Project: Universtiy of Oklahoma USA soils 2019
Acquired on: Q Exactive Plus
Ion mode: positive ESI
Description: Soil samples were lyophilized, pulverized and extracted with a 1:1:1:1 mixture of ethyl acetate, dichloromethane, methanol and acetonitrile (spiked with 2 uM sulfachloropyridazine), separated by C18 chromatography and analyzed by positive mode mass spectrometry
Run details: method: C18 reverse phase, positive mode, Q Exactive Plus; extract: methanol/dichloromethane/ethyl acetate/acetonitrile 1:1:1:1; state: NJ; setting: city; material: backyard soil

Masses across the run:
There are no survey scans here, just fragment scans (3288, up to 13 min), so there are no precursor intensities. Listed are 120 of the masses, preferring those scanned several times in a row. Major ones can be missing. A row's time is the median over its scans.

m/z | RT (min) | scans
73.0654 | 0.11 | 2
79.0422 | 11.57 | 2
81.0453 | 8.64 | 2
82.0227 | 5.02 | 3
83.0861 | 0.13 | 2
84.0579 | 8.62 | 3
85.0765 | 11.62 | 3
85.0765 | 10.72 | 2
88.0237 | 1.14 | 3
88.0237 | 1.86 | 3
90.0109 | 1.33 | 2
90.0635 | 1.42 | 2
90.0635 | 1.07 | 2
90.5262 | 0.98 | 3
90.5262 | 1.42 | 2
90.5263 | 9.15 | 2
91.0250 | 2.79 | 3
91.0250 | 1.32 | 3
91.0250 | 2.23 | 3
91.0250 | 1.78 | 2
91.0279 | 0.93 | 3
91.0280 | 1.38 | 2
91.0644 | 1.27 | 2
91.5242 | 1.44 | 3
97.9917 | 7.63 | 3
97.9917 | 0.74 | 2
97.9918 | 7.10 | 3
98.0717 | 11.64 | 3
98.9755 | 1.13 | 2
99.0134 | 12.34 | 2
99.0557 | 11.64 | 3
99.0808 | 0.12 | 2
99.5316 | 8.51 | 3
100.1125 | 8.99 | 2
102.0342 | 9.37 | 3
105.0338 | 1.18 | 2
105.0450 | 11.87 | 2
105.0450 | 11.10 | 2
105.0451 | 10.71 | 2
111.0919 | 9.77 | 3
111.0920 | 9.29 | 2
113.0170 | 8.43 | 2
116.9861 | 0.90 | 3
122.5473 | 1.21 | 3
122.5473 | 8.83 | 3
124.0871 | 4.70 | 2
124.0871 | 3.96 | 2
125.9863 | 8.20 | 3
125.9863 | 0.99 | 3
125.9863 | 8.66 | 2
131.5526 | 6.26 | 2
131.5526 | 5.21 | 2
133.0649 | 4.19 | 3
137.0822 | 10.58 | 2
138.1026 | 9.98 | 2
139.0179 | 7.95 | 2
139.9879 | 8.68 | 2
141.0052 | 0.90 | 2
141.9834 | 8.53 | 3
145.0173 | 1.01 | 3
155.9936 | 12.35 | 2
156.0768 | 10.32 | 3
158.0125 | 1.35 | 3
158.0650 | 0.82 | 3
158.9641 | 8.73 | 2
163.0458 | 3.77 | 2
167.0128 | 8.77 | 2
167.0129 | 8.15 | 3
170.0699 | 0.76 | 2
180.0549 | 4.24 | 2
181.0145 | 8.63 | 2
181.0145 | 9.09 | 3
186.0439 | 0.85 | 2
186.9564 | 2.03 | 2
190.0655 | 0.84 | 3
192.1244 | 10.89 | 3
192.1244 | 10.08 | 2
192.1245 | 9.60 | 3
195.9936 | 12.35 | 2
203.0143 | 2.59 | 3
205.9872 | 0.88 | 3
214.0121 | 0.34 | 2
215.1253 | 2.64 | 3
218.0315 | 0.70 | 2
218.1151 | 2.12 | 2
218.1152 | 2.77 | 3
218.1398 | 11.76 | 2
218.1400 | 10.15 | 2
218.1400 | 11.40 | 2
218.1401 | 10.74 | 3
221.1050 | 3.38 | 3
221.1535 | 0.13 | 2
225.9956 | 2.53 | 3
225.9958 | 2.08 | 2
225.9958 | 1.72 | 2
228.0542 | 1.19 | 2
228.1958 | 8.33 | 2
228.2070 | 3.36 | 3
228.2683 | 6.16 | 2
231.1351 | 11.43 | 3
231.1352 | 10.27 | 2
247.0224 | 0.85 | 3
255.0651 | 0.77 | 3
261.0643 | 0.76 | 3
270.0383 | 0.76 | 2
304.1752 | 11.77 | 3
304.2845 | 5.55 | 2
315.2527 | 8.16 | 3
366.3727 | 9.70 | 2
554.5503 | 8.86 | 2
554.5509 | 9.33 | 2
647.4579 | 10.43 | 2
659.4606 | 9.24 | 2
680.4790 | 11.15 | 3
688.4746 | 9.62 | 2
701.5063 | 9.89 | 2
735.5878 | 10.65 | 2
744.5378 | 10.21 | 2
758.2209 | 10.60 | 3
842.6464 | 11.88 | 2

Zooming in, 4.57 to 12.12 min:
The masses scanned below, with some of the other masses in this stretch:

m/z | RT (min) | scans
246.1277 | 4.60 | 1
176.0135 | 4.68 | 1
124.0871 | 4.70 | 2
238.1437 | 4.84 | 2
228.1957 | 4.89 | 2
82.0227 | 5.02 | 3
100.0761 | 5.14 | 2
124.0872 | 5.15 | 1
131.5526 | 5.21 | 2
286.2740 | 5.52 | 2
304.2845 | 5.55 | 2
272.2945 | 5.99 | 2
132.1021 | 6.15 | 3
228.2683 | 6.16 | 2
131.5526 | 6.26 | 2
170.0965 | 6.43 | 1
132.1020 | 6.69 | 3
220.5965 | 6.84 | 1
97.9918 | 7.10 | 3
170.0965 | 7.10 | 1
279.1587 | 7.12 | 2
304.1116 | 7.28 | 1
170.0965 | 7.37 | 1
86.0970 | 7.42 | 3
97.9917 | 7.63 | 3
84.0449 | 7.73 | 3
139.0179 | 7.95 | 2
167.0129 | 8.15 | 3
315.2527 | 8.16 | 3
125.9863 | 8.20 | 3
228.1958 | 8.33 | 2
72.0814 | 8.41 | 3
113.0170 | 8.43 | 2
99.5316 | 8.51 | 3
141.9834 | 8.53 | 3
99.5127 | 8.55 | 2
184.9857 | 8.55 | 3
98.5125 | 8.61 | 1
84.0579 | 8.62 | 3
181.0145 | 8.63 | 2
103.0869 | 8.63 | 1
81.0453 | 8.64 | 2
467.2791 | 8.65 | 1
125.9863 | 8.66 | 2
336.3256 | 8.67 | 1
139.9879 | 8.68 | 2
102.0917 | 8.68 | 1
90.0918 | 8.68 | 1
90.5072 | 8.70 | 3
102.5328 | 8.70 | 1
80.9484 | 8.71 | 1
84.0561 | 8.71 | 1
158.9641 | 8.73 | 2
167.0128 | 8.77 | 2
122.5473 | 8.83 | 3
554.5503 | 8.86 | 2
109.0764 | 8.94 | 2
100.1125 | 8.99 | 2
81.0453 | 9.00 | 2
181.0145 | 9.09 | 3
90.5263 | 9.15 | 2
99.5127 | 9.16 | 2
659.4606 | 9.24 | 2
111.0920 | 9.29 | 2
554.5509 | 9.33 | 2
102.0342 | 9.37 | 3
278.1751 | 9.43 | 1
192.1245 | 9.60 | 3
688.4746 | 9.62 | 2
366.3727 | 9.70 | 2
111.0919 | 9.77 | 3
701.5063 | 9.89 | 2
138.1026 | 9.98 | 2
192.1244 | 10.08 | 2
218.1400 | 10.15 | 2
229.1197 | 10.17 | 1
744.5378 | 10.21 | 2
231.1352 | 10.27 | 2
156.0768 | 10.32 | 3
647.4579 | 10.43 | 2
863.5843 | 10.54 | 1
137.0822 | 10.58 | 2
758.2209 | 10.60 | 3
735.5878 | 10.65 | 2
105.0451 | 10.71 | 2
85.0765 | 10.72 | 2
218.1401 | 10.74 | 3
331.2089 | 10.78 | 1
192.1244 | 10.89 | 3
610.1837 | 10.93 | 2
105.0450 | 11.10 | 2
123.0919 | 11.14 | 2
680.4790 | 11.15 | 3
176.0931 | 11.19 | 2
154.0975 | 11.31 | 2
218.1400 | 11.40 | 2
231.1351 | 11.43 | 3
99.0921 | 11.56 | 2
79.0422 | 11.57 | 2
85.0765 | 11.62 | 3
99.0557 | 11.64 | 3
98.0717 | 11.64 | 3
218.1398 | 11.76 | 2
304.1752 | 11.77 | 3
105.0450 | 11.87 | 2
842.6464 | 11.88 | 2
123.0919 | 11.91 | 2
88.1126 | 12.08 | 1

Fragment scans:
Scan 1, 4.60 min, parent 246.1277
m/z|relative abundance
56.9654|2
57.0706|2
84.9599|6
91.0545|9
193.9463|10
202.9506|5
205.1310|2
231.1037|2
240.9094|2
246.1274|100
Ion formula probably C18H16N+. A better scan would help confirm this.

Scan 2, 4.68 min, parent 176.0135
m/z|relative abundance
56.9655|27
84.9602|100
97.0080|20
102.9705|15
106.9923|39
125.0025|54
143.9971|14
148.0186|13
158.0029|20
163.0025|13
Likely calcium adduct ion: CaC6H6N3O+. (p = 0.90)

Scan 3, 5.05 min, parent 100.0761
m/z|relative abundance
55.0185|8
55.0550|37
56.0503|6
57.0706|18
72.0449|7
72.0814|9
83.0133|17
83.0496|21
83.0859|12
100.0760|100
Ion formula C5H10NO+; adduct and structure open. (p = 1.00).
Peak formulas, by exact mass:
- 55.0185: C3H3O+ (C2H7N lost)
- 55.0550: C4H7+ (CH3NO lost)
- 56.0503: C3H6N+ (C2H4O lost)
- 57.0706: C4H9+ (HNCO lost)
- 72.0449: C3H6NO+ (C2H4 lost)
- 72.0814: C4H10N+ (CO lost)
- 83.0496: C5H7O+ (NH3 lost)
- 100.0760: precursor

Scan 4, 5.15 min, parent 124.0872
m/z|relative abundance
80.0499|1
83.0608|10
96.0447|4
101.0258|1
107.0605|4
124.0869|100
Ion formula C6H10N3+; adduct and structure open. (p = 1.00). Class: Diazines.
Peak formulas, by exact mass:
- 80.0499: C5H6N+ (CH4N2 lost)
- 83.0608: C4H7N2+ (C2H3N lost)
- 107.0605: C6H7N2+ (NH3 lost)
- 124.0869: precursor

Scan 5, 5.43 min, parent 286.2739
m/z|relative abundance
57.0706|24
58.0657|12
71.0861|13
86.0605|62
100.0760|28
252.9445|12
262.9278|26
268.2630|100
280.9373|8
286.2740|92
Ion C17H36NO2+, likely [M+H]+ of C17H35NO2; structure open. (p = 0.87).
Peak formulas, by exact mass:
- 57.0706: C4H9+
- 58.0657: C3H8N+
- 71.0861: C5H11+
- 86.0605: C4H8NO+
- 100.0760: C5H10NO+
- 268.2630: C17H34NO+ (H2O lost)
- 286.2740: precursor

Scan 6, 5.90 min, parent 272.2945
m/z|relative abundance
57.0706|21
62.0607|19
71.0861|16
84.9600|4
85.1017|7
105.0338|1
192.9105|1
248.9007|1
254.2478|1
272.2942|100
Ion C17H38NO+, likely [M+H]+ of C17H37NO; structure open. (p = 0.99).
Peak formulas, by exact mass:
- 57.0706: C4H9+
- 62.0607: C2H8NO+
- 71.0861: C5H11+
- 85.1017: C6H13+
- 272.2942: precursor
Possible structures for C17H37NO [M+H]+ (probability):
- CCCCCCCCCCCCCC(C)NCCO (in silico), p=0.12
- 2-pentadecoxyethanamine, CCCCCCCCCCCCCCCOCCN, p=0.10
- none of these, p=0.78

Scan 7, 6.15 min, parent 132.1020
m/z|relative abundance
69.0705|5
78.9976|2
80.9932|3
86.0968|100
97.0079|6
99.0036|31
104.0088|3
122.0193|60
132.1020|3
Ion C6H14NO2+, likely [M+H]+ of C6H13NO2; structure open. (p = 0.98). Class: Carboxylic acids and derivatives.
Peak formulas, by exact mass:
- 69.0705: C5H9+ (CH5NO2 lost)
- 86.0968: C5H12N+ (CH2O2 lost)
- 132.1020: precursor
Possible structures for C6H13NO2 [M+H]+ (probability):
- Leucine, CC(C)CC(N)C(=O)O, p=0.30
- Isoleucine, CCC(C)C(N)C(=O)O, p=0.13
- Norleucine, CCCCC(N)C(=O)O, p=0.03
- none of these, p=0.54

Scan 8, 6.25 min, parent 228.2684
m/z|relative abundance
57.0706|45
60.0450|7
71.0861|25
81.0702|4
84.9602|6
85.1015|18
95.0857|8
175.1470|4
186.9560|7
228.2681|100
Ion formula C15H34N+; adduct and structure open. (p = 1.00). Class: Organonitrogen compounds.
Peak formulas, by exact mass:
- 57.0706: C4H9+
- 71.0861: C5H11+
- 85.1015: C6H13+
- 228.2681: precursor

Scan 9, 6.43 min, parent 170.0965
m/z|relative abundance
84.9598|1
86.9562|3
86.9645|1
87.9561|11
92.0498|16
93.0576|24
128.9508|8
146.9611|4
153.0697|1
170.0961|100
Ion formula C12H12N+; adduct and structure open. (p = 1.00).
Peak formulas, by exact mass:
- 92.0498: C6H6N+ (C6H6 lost)
- 93.0576: C6H7N+•
- 153.0697: C12H9+ (NH3 lost)
- 170.0961: precursor

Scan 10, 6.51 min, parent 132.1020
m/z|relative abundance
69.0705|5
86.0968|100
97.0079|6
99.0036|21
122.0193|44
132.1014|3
Ion C6H14NO2+, likely [M+H]+ of C6H13NO2; structure open. (p = 0.99). Class: Carboxylic acids and derivatives.
Peak formulas, by exact mass:
- 69.0705: C5H9+ (CH5NO2 lost)
- 86.0968: C5H12N+ (CH2O2 lost)
- 132.1014: precursor
Possible structures for C6H13NO2 [M+H]+ (probability):
- Leucine, CC(C)CC(N)C(=O)O, p=0.30
- Isoleucine, CCC(C)C(N)C(=O)O, p=0.13
- Norleucine, CCCCC(N)C(=O)O, p=0.03
- none of these, p=0.54

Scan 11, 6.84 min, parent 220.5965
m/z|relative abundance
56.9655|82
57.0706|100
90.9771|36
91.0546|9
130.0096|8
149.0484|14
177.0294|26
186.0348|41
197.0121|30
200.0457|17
Unknown.

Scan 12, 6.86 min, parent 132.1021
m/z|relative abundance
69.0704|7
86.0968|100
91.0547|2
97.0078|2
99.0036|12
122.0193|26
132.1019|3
Ion C6H14NO2+, likely [M+H]+ of C6H13NO2; structure open. (p = 0.99). Class: Carboxylic acids and derivatives.
Peak formulas, by exact mass:
- 69.0704: C5H9+ (CH5NO2 lost)
- 86.0968: C5H12N+ (CH2O2 lost)
- 132.1019: precursor
Possible structures for C6H13NO2 [M+H]+ (probability):
- Leucine, CC(C)CC(N)C(=O)O, p=0.30
- Isoleucine, CCC(C)C(N)C(=O)O, p=0.13
- Norleucine, CCCCC(N)C(=O)O, p=0.03
- none of these, p=0.54

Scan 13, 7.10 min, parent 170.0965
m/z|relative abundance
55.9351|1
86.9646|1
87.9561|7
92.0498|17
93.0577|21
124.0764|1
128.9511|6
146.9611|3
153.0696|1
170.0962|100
Ion formula C12H12N+; adduct and structure open. (p = 1.00). Class: Benzene and substituted derivatives.
Peak formulas, by exact mass:
- 92.0498: C6H6N+ (C6H6 lost)
- 93.0577: C6H7N+•
- 153.0696: C12H9+ (NH3 lost)
- 170.0962: precursor

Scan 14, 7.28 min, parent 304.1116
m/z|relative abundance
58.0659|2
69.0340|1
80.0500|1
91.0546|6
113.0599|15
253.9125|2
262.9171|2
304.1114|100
Tentative formulas, best first: C15H18N3O2S+ 0.87. The first would be C15H17N3O2S as [M+H]+. Under C15H18N3O2S+: assigned ions: 113.0599 C6H9O2+, 91.0546 C7H7+, 80.0500 C5H6N+, 69.0340 C4H5O+, 58.0659 C3H8N+.

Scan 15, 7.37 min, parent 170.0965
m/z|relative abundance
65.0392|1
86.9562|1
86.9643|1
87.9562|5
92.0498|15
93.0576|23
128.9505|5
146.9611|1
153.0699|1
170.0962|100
Ion formula C12H12N+; adduct and structure open. (p = 1.00). Class: Benzene and substituted derivatives.
Peak formulas, by exact mass:
- 92.0498: C6H6N+ (C6H6 lost)
- 93.0576: C6H7N+•
- 153.0699: C12H9+ (NH3 lost)
- 170.0962: precursor

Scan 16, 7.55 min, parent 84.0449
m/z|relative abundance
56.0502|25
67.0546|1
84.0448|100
Ion formula C4H6NO+; adduct and structure open. May be an in-source fragment. (p = 0.99).
Peak formulas, by exact mass:
- 56.0502: C3H6N+ (CO lost)
- 84.0448: precursor

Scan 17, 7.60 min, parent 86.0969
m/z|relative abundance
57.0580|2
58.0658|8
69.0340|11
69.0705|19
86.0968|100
Ion formula C5H12N+; adduct and structure open. May be an in-source fragment. (p = 0.99).
Peak formulas, by exact mass:
- 58.0658: C3H8N+ (C2H4 lost)
- 69.0705: C5H9+ (NH3 lost)
- 86.0968: precursor

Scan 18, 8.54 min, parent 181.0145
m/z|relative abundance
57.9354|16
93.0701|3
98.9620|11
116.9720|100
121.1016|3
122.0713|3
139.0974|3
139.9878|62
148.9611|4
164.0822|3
Reads as inorganic or metal-containing ion. (p = 0.80)

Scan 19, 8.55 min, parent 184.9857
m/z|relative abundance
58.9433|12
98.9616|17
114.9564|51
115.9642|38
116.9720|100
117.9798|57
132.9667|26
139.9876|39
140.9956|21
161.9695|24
Reads as inorganic or metal-containing ion. (p = 0.80)

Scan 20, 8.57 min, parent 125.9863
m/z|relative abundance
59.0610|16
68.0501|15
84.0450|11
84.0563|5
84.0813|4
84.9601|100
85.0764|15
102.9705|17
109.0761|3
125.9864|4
Reads as inorganic or metal-containing ion. A better scan would help confirm this. (p = 0.67)

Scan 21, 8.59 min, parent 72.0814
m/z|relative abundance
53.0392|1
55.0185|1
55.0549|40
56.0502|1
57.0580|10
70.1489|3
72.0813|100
Ion formula probably C4H10N+. (p = 0.87).
Peak formulas, by exact mass:
- 55.0549: C4H7+ (NH3 lost)
- 72.0813: precursor

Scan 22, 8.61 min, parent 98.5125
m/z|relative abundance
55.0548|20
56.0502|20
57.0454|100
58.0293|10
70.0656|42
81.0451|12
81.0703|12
Unknown.

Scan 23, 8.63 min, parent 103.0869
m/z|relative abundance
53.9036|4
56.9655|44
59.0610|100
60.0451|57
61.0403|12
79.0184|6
Ion C4H11N2O+, likely [M+H]+ of C4H10N2O; structure open. (p = 0.84).
Peak formulas, by exact mass:
- 59.0610: C2H7N2+ (C2H4O lost)
- 60.0451: C2H6NO+ (C2H5N lost)
Possible structures for C4H10N2O [M+H]+ (probability):
- 2,5-dimethyl-1,3,4-oxadiazolidine, CC1NNC(C)O1, p=0.07
- N',N'-dimethylacetohydrazide, CC(=O)NN(C)C, p=0.04
- none of these, p=0.89

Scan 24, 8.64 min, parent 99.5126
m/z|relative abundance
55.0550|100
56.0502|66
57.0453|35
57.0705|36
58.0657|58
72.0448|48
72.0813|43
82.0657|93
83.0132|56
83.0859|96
No annotation.

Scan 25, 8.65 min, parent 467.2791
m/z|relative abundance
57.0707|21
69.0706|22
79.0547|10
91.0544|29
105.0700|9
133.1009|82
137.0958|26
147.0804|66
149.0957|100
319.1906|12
Ion formula C29H39O5+; adduct and structure open. (p = 0.99).
Peak formulas, by exact mass:
- 57.0707: C4H9+
- 69.0706: C5H9+
- 79.0547: C6H7+
- 91.0544: C7H7+
- 105.0700: C8H9+
- 133.1009: C10H13+
- 137.0958: C9H13O+
- 147.0804: C10H11O+
- 149.0957: C10H13O+
- 319.1906: C19H27O4+

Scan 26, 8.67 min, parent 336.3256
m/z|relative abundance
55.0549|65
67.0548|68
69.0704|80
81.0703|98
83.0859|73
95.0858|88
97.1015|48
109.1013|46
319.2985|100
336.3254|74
A weak lead: FA 22:2 amide, C22H41NO, [M+H]+. (p = 0.53).
Peak formulas, by exact mass:
- 55.0549: C4H7+
- 67.0548: C5H7+
- 69.0704: C5H9+
- 81.0703: C6H9+
- 83.0859: C6H11+
- 95.0858: C7H11+
- 97.1015: C7H13+
- 109.1013: C8H13+
- 319.2985: C22H39O+ (NH3 lost)
- 336.3254: precursor

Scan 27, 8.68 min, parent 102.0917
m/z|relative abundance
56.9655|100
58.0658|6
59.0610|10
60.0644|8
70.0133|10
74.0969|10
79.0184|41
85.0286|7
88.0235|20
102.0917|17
Ion formula probably C5H12NO+. May be an in-source fragment. Much of the strong signal is not assigned to this ion.

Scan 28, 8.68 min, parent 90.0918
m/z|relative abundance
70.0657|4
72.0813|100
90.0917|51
[M+H]+ of C4H11NO; a weak lead is Dimethylethanolamine, CN(C)CCO or something close to it. (p = 0.50). Class: Organonitrogen compounds.
Peak formulas, by exact mass:
- 72.0813: C4H10N+ (H2O lost)
- 90.0917: precursor
Possible structures for C4H11NO [M+H]+ (probability):
- Dimethylethanolamine, CN(C)CCO, p=0.47
- none of these, p=0.53

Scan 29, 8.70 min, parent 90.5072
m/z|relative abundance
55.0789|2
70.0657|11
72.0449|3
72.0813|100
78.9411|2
Unassigned.

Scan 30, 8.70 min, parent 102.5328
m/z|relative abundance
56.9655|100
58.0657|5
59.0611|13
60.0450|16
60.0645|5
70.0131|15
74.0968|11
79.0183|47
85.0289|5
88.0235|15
No confident match or formula.

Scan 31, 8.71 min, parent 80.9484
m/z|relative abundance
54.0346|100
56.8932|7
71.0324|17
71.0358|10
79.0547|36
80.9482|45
Not annotated.

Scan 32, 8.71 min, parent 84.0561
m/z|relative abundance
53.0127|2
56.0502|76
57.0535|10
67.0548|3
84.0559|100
Ion C3H6N3+, likely [M+H]+ of C3H5N3; structure open.

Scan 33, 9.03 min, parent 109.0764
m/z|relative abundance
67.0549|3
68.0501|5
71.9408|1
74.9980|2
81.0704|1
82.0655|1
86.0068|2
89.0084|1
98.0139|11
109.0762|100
Ion formula C6H9N2+; adduct and structure open.

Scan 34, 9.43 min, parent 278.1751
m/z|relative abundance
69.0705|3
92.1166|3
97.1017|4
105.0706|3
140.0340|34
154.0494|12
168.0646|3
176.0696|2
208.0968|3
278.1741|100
Tentatively CC1CC(C)C2c3c(ccn(O)c3=O)OC(C)C2(C)C1 (C16H23NO3, [M+H]+). (p = 0.52).
Peak formulas, by exact mass:
- 69.0705: C5H9+
- 97.1017: C7H13+
- 105.0706: C8H9+
- 140.0340: C6H6NO3+
- 154.0494: C7H8NO3+
- 208.0968: C11H14NO3+ (C5H10 lost)
- 278.1741: precursor
Possible structures for C16H23NO3 [M+H]+ (probability):
- CC1CC(C)C2c3c(ccn(O)c3=O)OC(C)C2(C)C1, p=0.52
- C=CCC1CC(C)CC(C)C1c1c(O)ccn(O)c1=O, p=0.10
- Cordypyridone B, C=CC1(C)CC(C)CC(C)C1c1c(O)ccn(O)c1=O, p=0.09
- Hypocrellutin A, CC1CC(C)C2c3c(ccn(O)c3=O)OC(C)(C1)C2C, p=0.09
- Methyl pyridoxatin, C=CC1CC(C)CC(C)C1c1c(O)ccn(OC)c1=O, p=0.04
- none of these, p=0.16

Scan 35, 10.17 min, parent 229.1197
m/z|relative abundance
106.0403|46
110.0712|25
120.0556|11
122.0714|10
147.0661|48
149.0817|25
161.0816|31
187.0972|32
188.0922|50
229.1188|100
Ion formula probably C11H13N6+. (p = 0.66).
Peak formulas, by exact mass:
- 106.0403: C5H4N3+
- 110.0712: C5H8N3+
- 120.0556: C6H6N3+
- 122.0714: C6H8N3+
- 147.0661: C7H7N4+ (C4H6N2 lost)
- 149.0817: C7H9N4+ (C4H4N2 lost)
- 161.0816: C8H9N4+ (C3H4N2 lost)
- 187.0972: C10H11N4+ (CH2N2 lost)
- 229.1188: precursor

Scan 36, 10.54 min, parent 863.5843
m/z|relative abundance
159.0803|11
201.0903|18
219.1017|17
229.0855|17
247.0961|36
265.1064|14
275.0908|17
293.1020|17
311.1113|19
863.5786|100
No annotation.

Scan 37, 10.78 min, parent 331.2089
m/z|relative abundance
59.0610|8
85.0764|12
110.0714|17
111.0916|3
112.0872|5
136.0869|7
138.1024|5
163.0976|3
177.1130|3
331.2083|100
Fragments with one fitting formula: 138.1024 C7H12N3+, 136.0869 C7H10N3+, 111.0916 C6H11N2+, 85.0764 C4H9N2+, 59.0610 C2H7N2+. Tentative formulas, best first: C13H27N6O4+ 0.12.

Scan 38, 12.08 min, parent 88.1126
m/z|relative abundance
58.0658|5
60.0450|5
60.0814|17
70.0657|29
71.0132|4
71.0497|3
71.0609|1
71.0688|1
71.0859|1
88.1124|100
Ion formula probably C5H14N+.

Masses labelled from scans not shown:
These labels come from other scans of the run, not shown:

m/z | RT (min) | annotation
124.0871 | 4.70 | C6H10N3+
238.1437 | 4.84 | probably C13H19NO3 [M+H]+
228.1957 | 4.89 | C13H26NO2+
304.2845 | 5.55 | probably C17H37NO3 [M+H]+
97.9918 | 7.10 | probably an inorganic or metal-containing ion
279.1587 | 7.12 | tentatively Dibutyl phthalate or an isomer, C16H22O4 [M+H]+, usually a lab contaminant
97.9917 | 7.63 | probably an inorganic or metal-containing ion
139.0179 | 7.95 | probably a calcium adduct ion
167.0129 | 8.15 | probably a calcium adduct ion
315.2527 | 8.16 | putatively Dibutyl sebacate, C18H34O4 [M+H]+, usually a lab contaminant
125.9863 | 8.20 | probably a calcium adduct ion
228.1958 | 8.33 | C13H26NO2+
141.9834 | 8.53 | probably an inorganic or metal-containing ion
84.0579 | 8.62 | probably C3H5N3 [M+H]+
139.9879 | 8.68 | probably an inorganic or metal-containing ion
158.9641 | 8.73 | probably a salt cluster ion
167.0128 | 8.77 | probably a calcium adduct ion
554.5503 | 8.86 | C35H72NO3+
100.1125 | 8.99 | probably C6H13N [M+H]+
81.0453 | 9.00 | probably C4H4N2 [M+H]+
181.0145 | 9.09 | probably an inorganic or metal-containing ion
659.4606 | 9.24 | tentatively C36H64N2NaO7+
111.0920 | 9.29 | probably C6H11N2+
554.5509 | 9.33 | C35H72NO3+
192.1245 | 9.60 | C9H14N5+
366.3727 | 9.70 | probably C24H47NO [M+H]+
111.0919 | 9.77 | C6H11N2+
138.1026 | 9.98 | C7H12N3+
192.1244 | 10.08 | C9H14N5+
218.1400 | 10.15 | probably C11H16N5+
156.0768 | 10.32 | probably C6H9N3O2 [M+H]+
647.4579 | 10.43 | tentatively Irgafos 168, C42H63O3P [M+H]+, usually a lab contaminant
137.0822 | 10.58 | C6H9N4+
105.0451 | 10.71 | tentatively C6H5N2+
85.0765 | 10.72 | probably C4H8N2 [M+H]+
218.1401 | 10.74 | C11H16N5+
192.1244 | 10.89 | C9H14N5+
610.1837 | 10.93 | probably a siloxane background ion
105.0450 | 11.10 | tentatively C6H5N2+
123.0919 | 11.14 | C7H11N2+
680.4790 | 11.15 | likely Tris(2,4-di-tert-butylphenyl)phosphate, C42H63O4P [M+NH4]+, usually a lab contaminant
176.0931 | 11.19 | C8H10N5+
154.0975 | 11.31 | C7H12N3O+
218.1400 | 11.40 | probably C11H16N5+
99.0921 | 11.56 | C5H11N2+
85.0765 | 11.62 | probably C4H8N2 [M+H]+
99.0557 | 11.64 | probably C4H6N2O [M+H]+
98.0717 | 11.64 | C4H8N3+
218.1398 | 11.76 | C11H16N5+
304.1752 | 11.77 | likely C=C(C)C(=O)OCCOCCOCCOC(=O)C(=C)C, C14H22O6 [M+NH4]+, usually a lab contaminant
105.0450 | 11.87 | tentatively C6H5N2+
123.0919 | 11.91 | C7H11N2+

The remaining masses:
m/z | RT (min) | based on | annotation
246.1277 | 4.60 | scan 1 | tentatively C18H16N+
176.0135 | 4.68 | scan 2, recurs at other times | probably a calcium adduct ion (perhaps background, or a peak's tail)
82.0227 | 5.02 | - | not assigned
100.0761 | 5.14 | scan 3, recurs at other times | C5H10NO+ (perhaps background, or a peak's tail)
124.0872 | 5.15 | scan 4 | C6H10N3+
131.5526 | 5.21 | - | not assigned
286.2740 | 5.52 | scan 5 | probably C17H35NO2 [M+H]+
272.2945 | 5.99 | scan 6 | probably C17H37NO [M+H]+
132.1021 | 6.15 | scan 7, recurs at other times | probably C6H13NO2 [M+H]+ (perhaps background, or a peak's tail)
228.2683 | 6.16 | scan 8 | C15H34N+
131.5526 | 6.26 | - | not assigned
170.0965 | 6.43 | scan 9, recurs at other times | C12H12N+ (perhaps background, or a peak's tail)
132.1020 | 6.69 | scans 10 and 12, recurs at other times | probably C6H13NO2 [M+H]+ (perhaps background, or a peak's tail)
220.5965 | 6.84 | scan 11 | not assigned
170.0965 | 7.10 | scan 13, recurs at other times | C12H12N+ (perhaps background, or a peak's tail)
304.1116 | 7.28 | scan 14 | not assigned
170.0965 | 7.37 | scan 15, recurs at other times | C12H12N+ (perhaps background, or a peak's tail)
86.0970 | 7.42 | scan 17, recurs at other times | C5H12N+ (perhaps background, or a peak's tail)
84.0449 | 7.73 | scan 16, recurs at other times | C4H6NO+ (perhaps background, or a peak's tail)
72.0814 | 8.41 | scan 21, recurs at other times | tentatively C4H10N+ (perhaps background, or a peak's tail)
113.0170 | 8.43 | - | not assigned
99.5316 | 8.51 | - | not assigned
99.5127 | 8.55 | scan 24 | not assigned
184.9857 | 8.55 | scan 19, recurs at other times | probably an inorganic or metal-containing ion (perhaps background, or a peak's tail)
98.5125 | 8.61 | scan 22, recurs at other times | not assigned (perhaps background, or a peak's tail)
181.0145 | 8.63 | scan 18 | probably an inorganic or metal-containing ion
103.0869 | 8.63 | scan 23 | probably C4H10N2O [M+H]+
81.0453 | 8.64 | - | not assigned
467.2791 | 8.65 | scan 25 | C29H39O5+
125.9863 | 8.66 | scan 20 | probably an inorganic or metal-containing ion
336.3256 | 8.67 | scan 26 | tentatively FA 22:2 amide, C22H41NO [M+H]+, usually a lab contaminant
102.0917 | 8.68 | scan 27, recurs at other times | tentatively C5H12NO+ (the spectrum may be mixed) (perhaps background, or a peak's tail)
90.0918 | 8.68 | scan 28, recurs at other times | tentatively Dimethylethanolamine or an isomer, C4H11NO [M+H]+ (perhaps background, or a peak's tail)
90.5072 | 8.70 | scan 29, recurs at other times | not assigned (perhaps background, or a peak's tail)
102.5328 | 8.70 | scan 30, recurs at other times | not assigned (perhaps background, or a peak's tail)
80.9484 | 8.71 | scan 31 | not assigned
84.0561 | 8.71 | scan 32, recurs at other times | probably C3H5N3 [M+H]+ (perhaps background, or a peak's tail)
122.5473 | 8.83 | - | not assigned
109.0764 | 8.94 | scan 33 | probably C6H9N2+
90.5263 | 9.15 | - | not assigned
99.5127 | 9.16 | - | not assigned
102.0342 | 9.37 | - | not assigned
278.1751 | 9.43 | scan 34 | tentatively CC1CC(C)C2c3c(ccn(O)c3=O)OC(C)C2(C)C1, C16H23NO3 [M+H]+
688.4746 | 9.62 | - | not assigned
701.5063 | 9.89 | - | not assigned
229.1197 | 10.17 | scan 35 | tentatively C11H13N6+
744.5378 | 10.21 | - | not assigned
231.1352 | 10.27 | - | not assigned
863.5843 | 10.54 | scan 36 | not assigned
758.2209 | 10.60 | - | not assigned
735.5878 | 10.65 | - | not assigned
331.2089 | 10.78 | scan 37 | not assigned
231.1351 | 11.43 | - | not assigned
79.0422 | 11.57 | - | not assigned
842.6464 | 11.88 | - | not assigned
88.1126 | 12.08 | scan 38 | tentatively C5H14N+